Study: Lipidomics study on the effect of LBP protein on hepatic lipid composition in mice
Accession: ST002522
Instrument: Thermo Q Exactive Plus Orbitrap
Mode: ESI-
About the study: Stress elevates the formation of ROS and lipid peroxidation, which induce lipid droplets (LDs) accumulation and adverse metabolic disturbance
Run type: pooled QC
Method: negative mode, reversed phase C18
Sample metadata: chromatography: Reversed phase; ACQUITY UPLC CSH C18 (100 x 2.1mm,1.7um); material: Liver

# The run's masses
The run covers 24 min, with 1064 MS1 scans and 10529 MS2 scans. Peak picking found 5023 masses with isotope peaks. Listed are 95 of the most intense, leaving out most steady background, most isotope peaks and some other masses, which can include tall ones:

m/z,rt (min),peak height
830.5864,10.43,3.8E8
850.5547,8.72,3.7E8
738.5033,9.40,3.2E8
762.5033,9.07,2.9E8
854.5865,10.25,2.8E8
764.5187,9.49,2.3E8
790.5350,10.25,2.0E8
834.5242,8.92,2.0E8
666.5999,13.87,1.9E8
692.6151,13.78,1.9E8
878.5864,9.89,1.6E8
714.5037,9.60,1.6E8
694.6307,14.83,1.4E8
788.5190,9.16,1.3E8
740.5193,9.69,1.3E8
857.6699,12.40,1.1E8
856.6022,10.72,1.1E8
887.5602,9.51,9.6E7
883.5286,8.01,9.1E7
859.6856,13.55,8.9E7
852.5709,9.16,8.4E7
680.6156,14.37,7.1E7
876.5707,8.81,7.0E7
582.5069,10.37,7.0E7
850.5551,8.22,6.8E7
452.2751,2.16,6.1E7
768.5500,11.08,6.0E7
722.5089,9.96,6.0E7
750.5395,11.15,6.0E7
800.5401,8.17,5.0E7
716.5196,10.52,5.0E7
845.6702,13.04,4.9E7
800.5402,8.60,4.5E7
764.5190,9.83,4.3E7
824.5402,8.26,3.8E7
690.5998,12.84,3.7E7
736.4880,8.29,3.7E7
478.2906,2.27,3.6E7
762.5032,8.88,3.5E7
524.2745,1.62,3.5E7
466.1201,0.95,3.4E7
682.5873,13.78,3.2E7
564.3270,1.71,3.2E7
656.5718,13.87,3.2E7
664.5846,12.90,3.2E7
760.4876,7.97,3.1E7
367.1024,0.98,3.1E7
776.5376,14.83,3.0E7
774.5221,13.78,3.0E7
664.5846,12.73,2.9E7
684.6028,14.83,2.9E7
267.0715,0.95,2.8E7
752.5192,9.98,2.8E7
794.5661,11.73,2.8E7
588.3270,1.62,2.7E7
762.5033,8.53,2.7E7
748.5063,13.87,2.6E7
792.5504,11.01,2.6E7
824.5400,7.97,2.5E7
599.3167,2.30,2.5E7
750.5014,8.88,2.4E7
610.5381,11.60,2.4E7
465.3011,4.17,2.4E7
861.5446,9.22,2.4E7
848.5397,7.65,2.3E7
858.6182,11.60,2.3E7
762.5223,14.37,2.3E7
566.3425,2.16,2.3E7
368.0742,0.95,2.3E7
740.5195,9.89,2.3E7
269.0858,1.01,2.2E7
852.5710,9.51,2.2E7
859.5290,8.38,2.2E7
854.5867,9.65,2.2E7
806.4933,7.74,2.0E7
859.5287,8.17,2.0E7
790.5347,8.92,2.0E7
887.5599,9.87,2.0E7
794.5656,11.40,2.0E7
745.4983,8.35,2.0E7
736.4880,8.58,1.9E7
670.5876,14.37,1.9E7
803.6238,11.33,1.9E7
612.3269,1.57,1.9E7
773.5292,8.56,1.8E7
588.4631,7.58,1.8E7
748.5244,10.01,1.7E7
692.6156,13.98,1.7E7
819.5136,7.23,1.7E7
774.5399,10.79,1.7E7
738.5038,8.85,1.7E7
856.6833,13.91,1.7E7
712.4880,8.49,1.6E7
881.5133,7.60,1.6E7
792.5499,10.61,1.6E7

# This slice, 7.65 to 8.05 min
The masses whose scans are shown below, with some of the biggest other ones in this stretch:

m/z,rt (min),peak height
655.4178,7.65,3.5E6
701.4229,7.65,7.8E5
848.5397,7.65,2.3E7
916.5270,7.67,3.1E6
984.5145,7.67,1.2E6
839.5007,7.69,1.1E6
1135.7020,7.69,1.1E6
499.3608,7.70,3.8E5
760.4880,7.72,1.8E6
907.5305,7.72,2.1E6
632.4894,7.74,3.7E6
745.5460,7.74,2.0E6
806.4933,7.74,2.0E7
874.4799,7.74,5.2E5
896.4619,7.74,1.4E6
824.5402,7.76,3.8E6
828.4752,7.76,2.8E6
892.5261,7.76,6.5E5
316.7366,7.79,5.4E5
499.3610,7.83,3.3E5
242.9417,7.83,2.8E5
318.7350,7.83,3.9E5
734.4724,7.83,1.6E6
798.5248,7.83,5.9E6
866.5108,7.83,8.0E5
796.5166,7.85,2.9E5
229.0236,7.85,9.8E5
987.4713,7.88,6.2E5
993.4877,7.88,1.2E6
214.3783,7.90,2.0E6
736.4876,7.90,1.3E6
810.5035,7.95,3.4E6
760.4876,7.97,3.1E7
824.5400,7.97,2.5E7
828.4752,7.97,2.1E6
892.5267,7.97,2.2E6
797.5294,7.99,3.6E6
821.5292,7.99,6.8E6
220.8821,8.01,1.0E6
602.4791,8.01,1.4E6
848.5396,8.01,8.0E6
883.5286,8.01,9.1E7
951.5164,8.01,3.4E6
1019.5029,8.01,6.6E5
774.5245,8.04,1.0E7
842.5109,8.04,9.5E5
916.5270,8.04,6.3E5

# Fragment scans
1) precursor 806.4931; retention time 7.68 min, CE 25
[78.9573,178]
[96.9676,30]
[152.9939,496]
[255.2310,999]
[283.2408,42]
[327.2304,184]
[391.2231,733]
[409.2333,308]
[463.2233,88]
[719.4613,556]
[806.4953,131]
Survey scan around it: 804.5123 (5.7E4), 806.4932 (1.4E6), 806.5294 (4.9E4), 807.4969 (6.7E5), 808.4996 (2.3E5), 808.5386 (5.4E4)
The fragments point to phosphatidylserine: PS 16:0_22:6, C44H74NO10P, [M-H]-. Chain lengths come from the fragments; sn-positions and double-bond positions are open.
Peak formulas, by exact mass:
  m/z 806.4953 precursor
  m/z 719.4613 C41H68O8P-
  m/z 463.2233 C25H36O6P-
  m/z 409.2333 C19H38O7P-
  m/z 391.2231 C19H36O6P-
  m/z 327.2304 C22H31O2-
  m/z 283.2408 C21H31-
  m/z 255.2310 C16H31O2-
  m/z 152.9939 C3H6O5P-

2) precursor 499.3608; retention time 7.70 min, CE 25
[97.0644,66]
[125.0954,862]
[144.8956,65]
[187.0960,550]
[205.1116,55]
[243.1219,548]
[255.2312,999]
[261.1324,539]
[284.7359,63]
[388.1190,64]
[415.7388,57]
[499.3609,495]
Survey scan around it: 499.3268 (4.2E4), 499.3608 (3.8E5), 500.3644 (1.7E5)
Composition C28H51O7-; not identified further. Class: Glycerolipids.
Peak formulas, by exact mass:
  m/z 499.3609 precursor
  m/z 261.1324 C12H21O6-
  m/z 255.2312 C16H31O2-
  m/z 243.1219 C12H19O5-
  m/z 187.0960 C9H15O4-
  m/z 125.0954 C8H13O-
  m/z 97.0644 C6H9O-

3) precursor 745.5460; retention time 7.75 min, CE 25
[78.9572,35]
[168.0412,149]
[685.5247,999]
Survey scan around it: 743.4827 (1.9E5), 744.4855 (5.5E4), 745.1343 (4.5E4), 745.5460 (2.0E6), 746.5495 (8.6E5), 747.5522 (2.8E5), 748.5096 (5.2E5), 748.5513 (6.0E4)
Fragments are those of a sphingomyelin. Mass fits SM 34:2;O2, C39H77N2O6P, as [M+HCOO]-. Sum composition; the individual chains are not resolved.
Peak formulas, by exact mass:
  m/z 685.5247 C38H74N2O6P-
  m/z 168.0412 C4H11NO4P-

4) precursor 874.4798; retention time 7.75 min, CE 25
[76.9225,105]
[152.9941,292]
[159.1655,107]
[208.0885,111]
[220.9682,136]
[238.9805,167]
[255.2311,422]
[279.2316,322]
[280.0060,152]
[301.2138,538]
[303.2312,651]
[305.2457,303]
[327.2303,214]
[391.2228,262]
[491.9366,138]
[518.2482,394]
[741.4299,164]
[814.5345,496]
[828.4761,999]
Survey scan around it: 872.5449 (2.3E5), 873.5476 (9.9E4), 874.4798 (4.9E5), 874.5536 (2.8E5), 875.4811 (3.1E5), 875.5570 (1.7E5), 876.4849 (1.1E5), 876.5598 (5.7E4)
Appears at about the same time as scan 1, and the two masses fit one molecule, C44H74NO10P, as [M-H]- there and [M-H+HCOONa]- here. The ion is then C45H74NNaO12P-.
Peak formulas, by exact mass:
  m/z 327.2303 C22H31O2-
  m/z 305.2457 C20H33O2-
  m/z 303.2312 C20H31O2-
  m/z 279.2316 C18H31O2-
  m/z 255.2311 C16H31O2-

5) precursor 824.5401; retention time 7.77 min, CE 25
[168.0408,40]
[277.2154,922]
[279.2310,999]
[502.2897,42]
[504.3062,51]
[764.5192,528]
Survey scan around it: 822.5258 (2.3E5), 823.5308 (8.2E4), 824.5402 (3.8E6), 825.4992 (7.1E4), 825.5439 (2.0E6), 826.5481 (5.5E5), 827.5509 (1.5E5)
The fragments point to phosphatidylcholine: PC 18:2_18:3, C44H78NO8P, [M+HCOO]-.
Peak formulas, by exact mass:
  m/z 764.5192 C43H75NO8P-
  m/z 504.3062 C25H47NO7P-
  m/z 502.2897 C25H45NO7P-
  m/z 279.2310 C18H31O2-
  m/z 277.2154 C18H29O2-
  m/z 168.0408 C4H11NO4P-

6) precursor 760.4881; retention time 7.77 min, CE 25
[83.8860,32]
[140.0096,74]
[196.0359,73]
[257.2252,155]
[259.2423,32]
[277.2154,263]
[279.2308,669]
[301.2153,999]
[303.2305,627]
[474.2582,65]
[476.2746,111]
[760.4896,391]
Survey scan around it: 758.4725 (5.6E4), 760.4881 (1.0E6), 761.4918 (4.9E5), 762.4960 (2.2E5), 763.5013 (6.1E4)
[M-H]- of PE 38:7, C43H72NO8P (rule-based lipid annotation). Only the total of carbons and double bonds is known.
Peak formulas, by exact mass:
  m/z 760.4896 precursor
  m/z 476.2746 C23H43NO7P-
  m/z 474.2582 C23H41NO7P-
  m/z 303.2305 C20H31O2-
  m/z 301.2153 C20H29O2-
  m/z 279.2308 C18H31O2-
  m/z 277.2154 C18H29O2-
  m/z 257.2252 C19H29-
  m/z 196.0359 C5H11NO5P-

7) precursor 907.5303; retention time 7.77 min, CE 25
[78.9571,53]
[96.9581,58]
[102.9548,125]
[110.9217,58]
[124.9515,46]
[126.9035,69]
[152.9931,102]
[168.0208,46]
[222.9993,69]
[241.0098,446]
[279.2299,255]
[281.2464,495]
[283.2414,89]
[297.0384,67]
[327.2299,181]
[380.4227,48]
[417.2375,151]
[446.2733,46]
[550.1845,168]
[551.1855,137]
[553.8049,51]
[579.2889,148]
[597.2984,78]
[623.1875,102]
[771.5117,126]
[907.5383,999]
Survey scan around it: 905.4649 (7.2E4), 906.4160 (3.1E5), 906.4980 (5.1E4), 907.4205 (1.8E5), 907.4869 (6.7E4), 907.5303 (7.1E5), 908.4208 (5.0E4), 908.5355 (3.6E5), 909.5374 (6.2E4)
phosphatidylinositol; PI 18:1_22:6; C49H81O13P; [M-H]-. Chain lengths come from the fragments; sn-positions and double-bond positions are open.
Peak formulas, by exact mass:
  m/z 771.5117 C42H76O10P-
  m/z 597.2984 C27H50O12P-
  m/z 579.2889 C27H48O11P-
  m/z 551.1855 C23H36O13P-
  m/z 417.2375 C21H38O6P-
  m/z 327.2299 C22H31O2-
  m/z 297.0384 C16H9O6-
  m/z 283.2414 C21H31-
  m/z 281.2464 C18H33O2-
  m/z 279.2299 C18H31O2-
  m/z 241.0098 C6H10O8P-
  m/z 222.9993 C6H8O7P-

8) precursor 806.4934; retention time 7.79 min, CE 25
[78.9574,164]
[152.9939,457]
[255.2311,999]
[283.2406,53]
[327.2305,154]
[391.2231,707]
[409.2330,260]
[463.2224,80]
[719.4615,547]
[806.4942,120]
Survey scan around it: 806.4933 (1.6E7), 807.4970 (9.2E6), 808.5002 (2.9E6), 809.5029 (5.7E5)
Elutes with scan 6, and the two masses fit one molecule, C43H72NO8P, as [M-H]- there and [M+HCOO]- here. From this scan alone: Lipid: PS 16:0_22:6 (C44H74NO10P, [M-H]-).
Peak formulas, by exact mass:
  m/z 806.4942 precursor
  m/z 719.4615 C41H68O8P-
  m/z 463.2224 C25H36O6P-
  m/z 409.2330 C19H38O7P-
  m/z 391.2231 C19H36O6P-
  m/z 327.2305 C22H31O2-
  m/z 283.2406 C21H31-
  m/z 255.2311 C16H31O2-
  m/z 152.9939 C3H6O5P-

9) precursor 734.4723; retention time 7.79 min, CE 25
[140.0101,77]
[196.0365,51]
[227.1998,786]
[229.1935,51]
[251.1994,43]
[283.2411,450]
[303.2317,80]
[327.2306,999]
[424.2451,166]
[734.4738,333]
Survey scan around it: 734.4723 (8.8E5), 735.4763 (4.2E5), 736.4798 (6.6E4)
PE 14:0_22:6, C41H70NO8P, [M-H]-; phosphatidylethanolamine by its class-specific fragments. Chain lengths come from the fragments; sn-positions and double-bond positions are open.
Peak formulas, by exact mass:
  m/z 734.4738 precursor
  m/z 424.2451 C26H34NO4-
  m/z 327.2306 C22H31O2-
  m/z 283.2411 C21H31-
  m/z 251.1994 C16H27O2-
  m/z 229.1935 C17H25-
  m/z 227.1998 C14H27O2-
  m/z 196.0365 C5H11NO5P-
  m/z 140.0101 C2H7NO4P-

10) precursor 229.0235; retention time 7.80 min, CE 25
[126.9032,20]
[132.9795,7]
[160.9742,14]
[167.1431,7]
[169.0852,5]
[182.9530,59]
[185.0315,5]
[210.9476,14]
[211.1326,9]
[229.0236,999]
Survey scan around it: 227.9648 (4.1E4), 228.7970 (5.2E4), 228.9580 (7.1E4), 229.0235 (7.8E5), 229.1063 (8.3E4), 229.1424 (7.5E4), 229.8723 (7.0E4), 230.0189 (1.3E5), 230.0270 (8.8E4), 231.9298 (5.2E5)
Likely inorganic or metal-containing ion.

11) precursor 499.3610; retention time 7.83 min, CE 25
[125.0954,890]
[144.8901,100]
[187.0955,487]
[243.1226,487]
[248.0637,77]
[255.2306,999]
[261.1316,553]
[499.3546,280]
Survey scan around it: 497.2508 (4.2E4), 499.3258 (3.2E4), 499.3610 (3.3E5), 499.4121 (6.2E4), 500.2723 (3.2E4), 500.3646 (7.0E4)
Composition C28H51O7-; not identified further. Class: Glycerolipids.
Peak formulas, by exact mass:
  m/z 499.3546 precursor
  m/z 261.1316 C12H21O6-
  m/z 255.2306 C16H31O2-
  m/z 243.1226 C12H19O5-
  m/z 187.0955 C9H15O4-
  m/z 125.0954 C8H13O-

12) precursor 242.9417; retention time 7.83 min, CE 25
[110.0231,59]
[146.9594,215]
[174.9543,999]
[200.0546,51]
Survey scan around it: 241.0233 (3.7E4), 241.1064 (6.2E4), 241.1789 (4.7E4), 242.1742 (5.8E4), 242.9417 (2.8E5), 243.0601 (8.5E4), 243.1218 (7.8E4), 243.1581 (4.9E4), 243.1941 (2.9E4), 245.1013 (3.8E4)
Likely inorganic or metal-containing ion. This scan alone may not settle the call.

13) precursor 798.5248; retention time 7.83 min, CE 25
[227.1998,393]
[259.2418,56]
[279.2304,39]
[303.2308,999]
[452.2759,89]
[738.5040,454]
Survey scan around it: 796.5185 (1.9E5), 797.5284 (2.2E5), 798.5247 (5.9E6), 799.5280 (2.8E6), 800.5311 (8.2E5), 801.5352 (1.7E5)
Level 3: PC 14:0_20:4 | C42H76NO8P | [M+HCOO]-. Chain lengths come from the fragments; sn-positions and double-bond positions are open.
Peak formulas, by exact mass:
  m/z 738.5040 C41H73NO8P-
  m/z 452.2759 C21H43NO7P-
  m/z 303.2308 C20H31O2-
  m/z 259.2418 C19H31-
  m/z 227.1998 C14H27O2-

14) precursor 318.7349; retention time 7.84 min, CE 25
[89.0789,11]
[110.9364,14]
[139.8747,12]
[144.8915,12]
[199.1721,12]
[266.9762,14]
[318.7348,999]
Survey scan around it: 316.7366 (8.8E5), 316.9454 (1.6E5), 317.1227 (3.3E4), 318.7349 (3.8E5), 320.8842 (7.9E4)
Likely inorganic or metal-containing ion.

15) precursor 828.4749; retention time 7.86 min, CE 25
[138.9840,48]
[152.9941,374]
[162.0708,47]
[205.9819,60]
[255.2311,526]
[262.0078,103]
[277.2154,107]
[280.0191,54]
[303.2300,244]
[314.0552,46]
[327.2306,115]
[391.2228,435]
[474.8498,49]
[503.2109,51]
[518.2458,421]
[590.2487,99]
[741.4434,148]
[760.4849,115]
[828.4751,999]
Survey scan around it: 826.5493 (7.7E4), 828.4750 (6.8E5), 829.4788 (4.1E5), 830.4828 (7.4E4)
Appears at about the same time as scan 1, and together they fit one molecule, C44H74NO10P, as [M-H]- there and [M+Na-2H]- here. The ion is then C44H72NNaO10P-.
Peak formulas, by exact mass:
  m/z 828.4751 precursor
  m/z 590.2487 C30H41NO9P-
  m/z 518.2458 C22H42NNaO9P-
  m/z 327.2306 C22H31O2-
  m/z 303.2300 C20H31O2-
  m/z 280.0191 C6H12NNaO8P-
  m/z 277.2154 C18H29O2-
  m/z 262.0078 C6H10NNaO7P-
  m/z 255.2311 C16H31O2-
  m/z 205.9819 C3H6NNaO6P-

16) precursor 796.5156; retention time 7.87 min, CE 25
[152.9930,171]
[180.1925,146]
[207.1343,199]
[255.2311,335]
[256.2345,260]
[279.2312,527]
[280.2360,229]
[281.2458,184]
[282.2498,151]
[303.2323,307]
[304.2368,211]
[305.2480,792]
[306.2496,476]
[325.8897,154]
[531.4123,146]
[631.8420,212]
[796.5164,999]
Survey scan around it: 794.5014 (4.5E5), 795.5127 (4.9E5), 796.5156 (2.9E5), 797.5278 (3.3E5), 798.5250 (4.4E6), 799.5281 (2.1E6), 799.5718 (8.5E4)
Tentative composition C44H76O10P-. What was isolated is the M+1 isotope of that ion.

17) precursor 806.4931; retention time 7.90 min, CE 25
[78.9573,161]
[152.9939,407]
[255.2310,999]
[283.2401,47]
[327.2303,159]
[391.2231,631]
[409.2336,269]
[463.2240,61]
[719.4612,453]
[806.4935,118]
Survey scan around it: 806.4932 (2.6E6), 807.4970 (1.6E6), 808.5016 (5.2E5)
Comes out with scan 6, and the two masses fit one molecule, C43H72NO8P, as [M-H]- there and [M+HCOO]- here. From this scan alone: Level 3: PS 16:0_22:6 | C44H74NO10P | [M-H]-.
Peak formulas, by exact mass:
  m/z 806.4935 precursor
  m/z 719.4612 C41H68O8P-
  m/z 409.2336 C19H38O7P-
  m/z 391.2231 C19H36O6P-
  m/z 327.2303 C22H31O2-
  m/z 283.2401 C21H31-
  m/z 255.2310 C16H31O2-
  m/z 152.9939 C3H6O5P-

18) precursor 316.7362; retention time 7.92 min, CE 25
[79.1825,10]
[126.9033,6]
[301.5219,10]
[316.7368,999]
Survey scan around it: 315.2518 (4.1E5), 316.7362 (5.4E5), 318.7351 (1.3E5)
Likely inorganic or metal-containing ion. This scan alone may not settle the call.

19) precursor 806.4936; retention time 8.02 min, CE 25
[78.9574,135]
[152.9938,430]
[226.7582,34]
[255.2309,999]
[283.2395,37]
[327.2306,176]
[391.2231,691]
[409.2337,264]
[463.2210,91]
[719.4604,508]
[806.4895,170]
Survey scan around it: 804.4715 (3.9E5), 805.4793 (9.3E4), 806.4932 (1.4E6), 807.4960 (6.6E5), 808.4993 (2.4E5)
This mass peaks at the same time as that of scan 6, and the two masses fit one molecule, C43H72NO8P, as [M-H]- there and [M+HCOO]- here. Without that clue: Level 3: PS 16:0_22:6 | C44H74NO10P | [M-H]-. Double-bond positions are not determined.
Peak formulas, by exact mass:
  m/z 806.4895 precursor
  m/z 719.4604 C41H68O8P-
  m/z 463.2210 C25H36O6P-
  m/z 409.2337 C19H38O7P-
  m/z 391.2231 C19H36O6P-
  m/z 327.2306 C22H31O2-
  m/z 255.2309 C16H31O2-
  m/z 152.9938 C3H6O5P-

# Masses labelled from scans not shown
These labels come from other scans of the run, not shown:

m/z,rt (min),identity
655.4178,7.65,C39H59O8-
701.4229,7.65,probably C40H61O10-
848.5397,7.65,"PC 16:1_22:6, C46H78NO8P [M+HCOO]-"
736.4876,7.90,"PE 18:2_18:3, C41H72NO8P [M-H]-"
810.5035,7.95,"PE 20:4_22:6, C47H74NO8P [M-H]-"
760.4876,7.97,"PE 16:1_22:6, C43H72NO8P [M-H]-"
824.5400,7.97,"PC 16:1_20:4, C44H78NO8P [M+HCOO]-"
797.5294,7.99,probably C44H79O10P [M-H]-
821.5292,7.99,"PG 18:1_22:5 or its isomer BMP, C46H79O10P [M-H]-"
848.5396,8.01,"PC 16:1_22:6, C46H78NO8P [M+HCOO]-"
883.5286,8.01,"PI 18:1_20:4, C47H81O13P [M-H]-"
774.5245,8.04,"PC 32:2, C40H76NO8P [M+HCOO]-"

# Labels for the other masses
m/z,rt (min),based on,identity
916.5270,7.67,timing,probably [M+HCOO+HCOONa]- of the molecule that gives 848.5397 (PC 16:1_22:6)
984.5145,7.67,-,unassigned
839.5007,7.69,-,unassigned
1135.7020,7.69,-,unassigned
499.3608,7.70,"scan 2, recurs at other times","C28H51O7- (perhaps background, or a peak's tail)"
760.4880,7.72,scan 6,"PE 38:7, C43H72NO8P [M-H]-"
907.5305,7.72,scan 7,"PI 18:1_22:6, C49H81O13P [M-H]-"
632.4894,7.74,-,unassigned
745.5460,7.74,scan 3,"SM 34:2;O2, C39H77N2O6P [M+HCOO]-"
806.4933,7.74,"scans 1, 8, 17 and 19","PS 16:0_22:6, C44H74NO10P [M-H]-"
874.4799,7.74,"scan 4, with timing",probably [M-H+HCOONa]- of the molecule that gives 806.4933 (PS 16:0_22:6)
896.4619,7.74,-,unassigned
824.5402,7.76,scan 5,"PC 18:2_18:3, C44H78NO8P [M+HCOO]-"
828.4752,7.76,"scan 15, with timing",probably [M+Na-2H]- of the molecule that gives 806.4933 (PS 16:0_22:6)
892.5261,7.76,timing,probably [M+HCOO+HCOONa]- of the molecule that gives 824.5402 (PC 18:2_18:3)
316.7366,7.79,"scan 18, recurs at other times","probably an inorganic or metal-containing ion (perhaps background, or a peak's tail)"
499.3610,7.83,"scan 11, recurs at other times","C28H51O7- (perhaps background, or a peak's tail)"
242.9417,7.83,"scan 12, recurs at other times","probably an inorganic or metal-containing ion (perhaps background, or a peak's tail)"
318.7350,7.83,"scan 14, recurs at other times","probably an inorganic or metal-containing ion (perhaps background, or a peak's tail)"
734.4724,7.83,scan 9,"PE 14:0_22:6, C41H70NO8P [M-H]-"
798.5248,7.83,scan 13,"PC 14:0_20:4, C42H76NO8P [M+HCOO]-"
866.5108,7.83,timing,probably [M+HCOO+HCOONa]- of the molecule that gives 798.5248 (PC 14:0_20:4)
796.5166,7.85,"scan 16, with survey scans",probably an isotope peak of 795.5128
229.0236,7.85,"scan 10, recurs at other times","probably an inorganic or metal-containing ion (perhaps background, or a peak's tail)"
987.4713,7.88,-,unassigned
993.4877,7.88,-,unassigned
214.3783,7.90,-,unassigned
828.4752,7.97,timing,probably [M-H+HCOONa]- of the molecule that gives 760.4876 (PE 16:1_22:6)
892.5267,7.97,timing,probably [M+HCOO+HCOONa]- of the molecule that gives 824.5400 (PC 16:1_20:4)
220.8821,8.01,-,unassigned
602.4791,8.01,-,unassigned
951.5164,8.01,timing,probably [M-H+HCOONa]- of the molecule that gives 883.5286 (PI 18:1_20:4)
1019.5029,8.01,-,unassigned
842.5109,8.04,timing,probably [M+HCOO+HCOONa]- of the molecule that gives 774.5245 (PC 32:2)
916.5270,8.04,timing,probably [M+HCOO+HCOONa]- of the molecule that gives 848.5396 (PC 16:1_22:6)

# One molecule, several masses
- At 7.65 min, 2 masses probably come from one molecule, PC 16:1_22:6 (C46H78NO8P): 848.5397 [M+HCOO]- and 916.5270 [M+HCOO+HCOONa]-.
- At 7.74 min, 3 masses probably come from one molecule, PS 16:0_22:6 (C44H74NO10P): 806.4933 [M-H]-, 828.4752 [M+Na-2H]- and 874.4799 [M-H+HCOONa]-.
- At 7.76 min, 2 masses probably come from one molecule, PC 18:2_18:3 (C44H78NO8P): 824.5402 [M+HCOO]- and 892.5261 [M+HCOO+HCOONa]-.
- At 7.83 min, 2 masses probably come from one molecule, PC 14:0_20:4 (C42H76NO8P): 798.5248 [M+HCOO]- and 866.5108 [M+HCOO+HCOONa]-.
- At 7.97 min, 2 masses probably come from one molecule, PE 16:1_22:6 (C43H72NO8P): 760.4876 [M-H]- and 828.4752 [M-H+HCOONa]-.
- At 7.97 min, 2 masses probably come from one molecule, PC 16:1_20:4 (C44H78NO8P): 824.5400 [M+HCOO]- and 892.5267 [M+HCOO+HCOONa]-.
- At 8.01 min, 2 masses probably come from one molecule, PI 18:1_20:4 (C47H81O13P): 883.5286 [M-H]- and 951.5164 [M-H+HCOONa]-.
- At 8.01 min, 2 masses probably come from one molecule, PC 16:1_22:6 (C46H78NO8P): 848.5396 [M+HCOO]- and 916.5270 [M+HCOO+HCOONa]-.
- At 8.04 min, 2 masses probably come from one molecule, PC 32:2 (C40H76NO8P): 774.5245 [M+HCOO]- and 842.5109 [M+HCOO+HCOONa]-.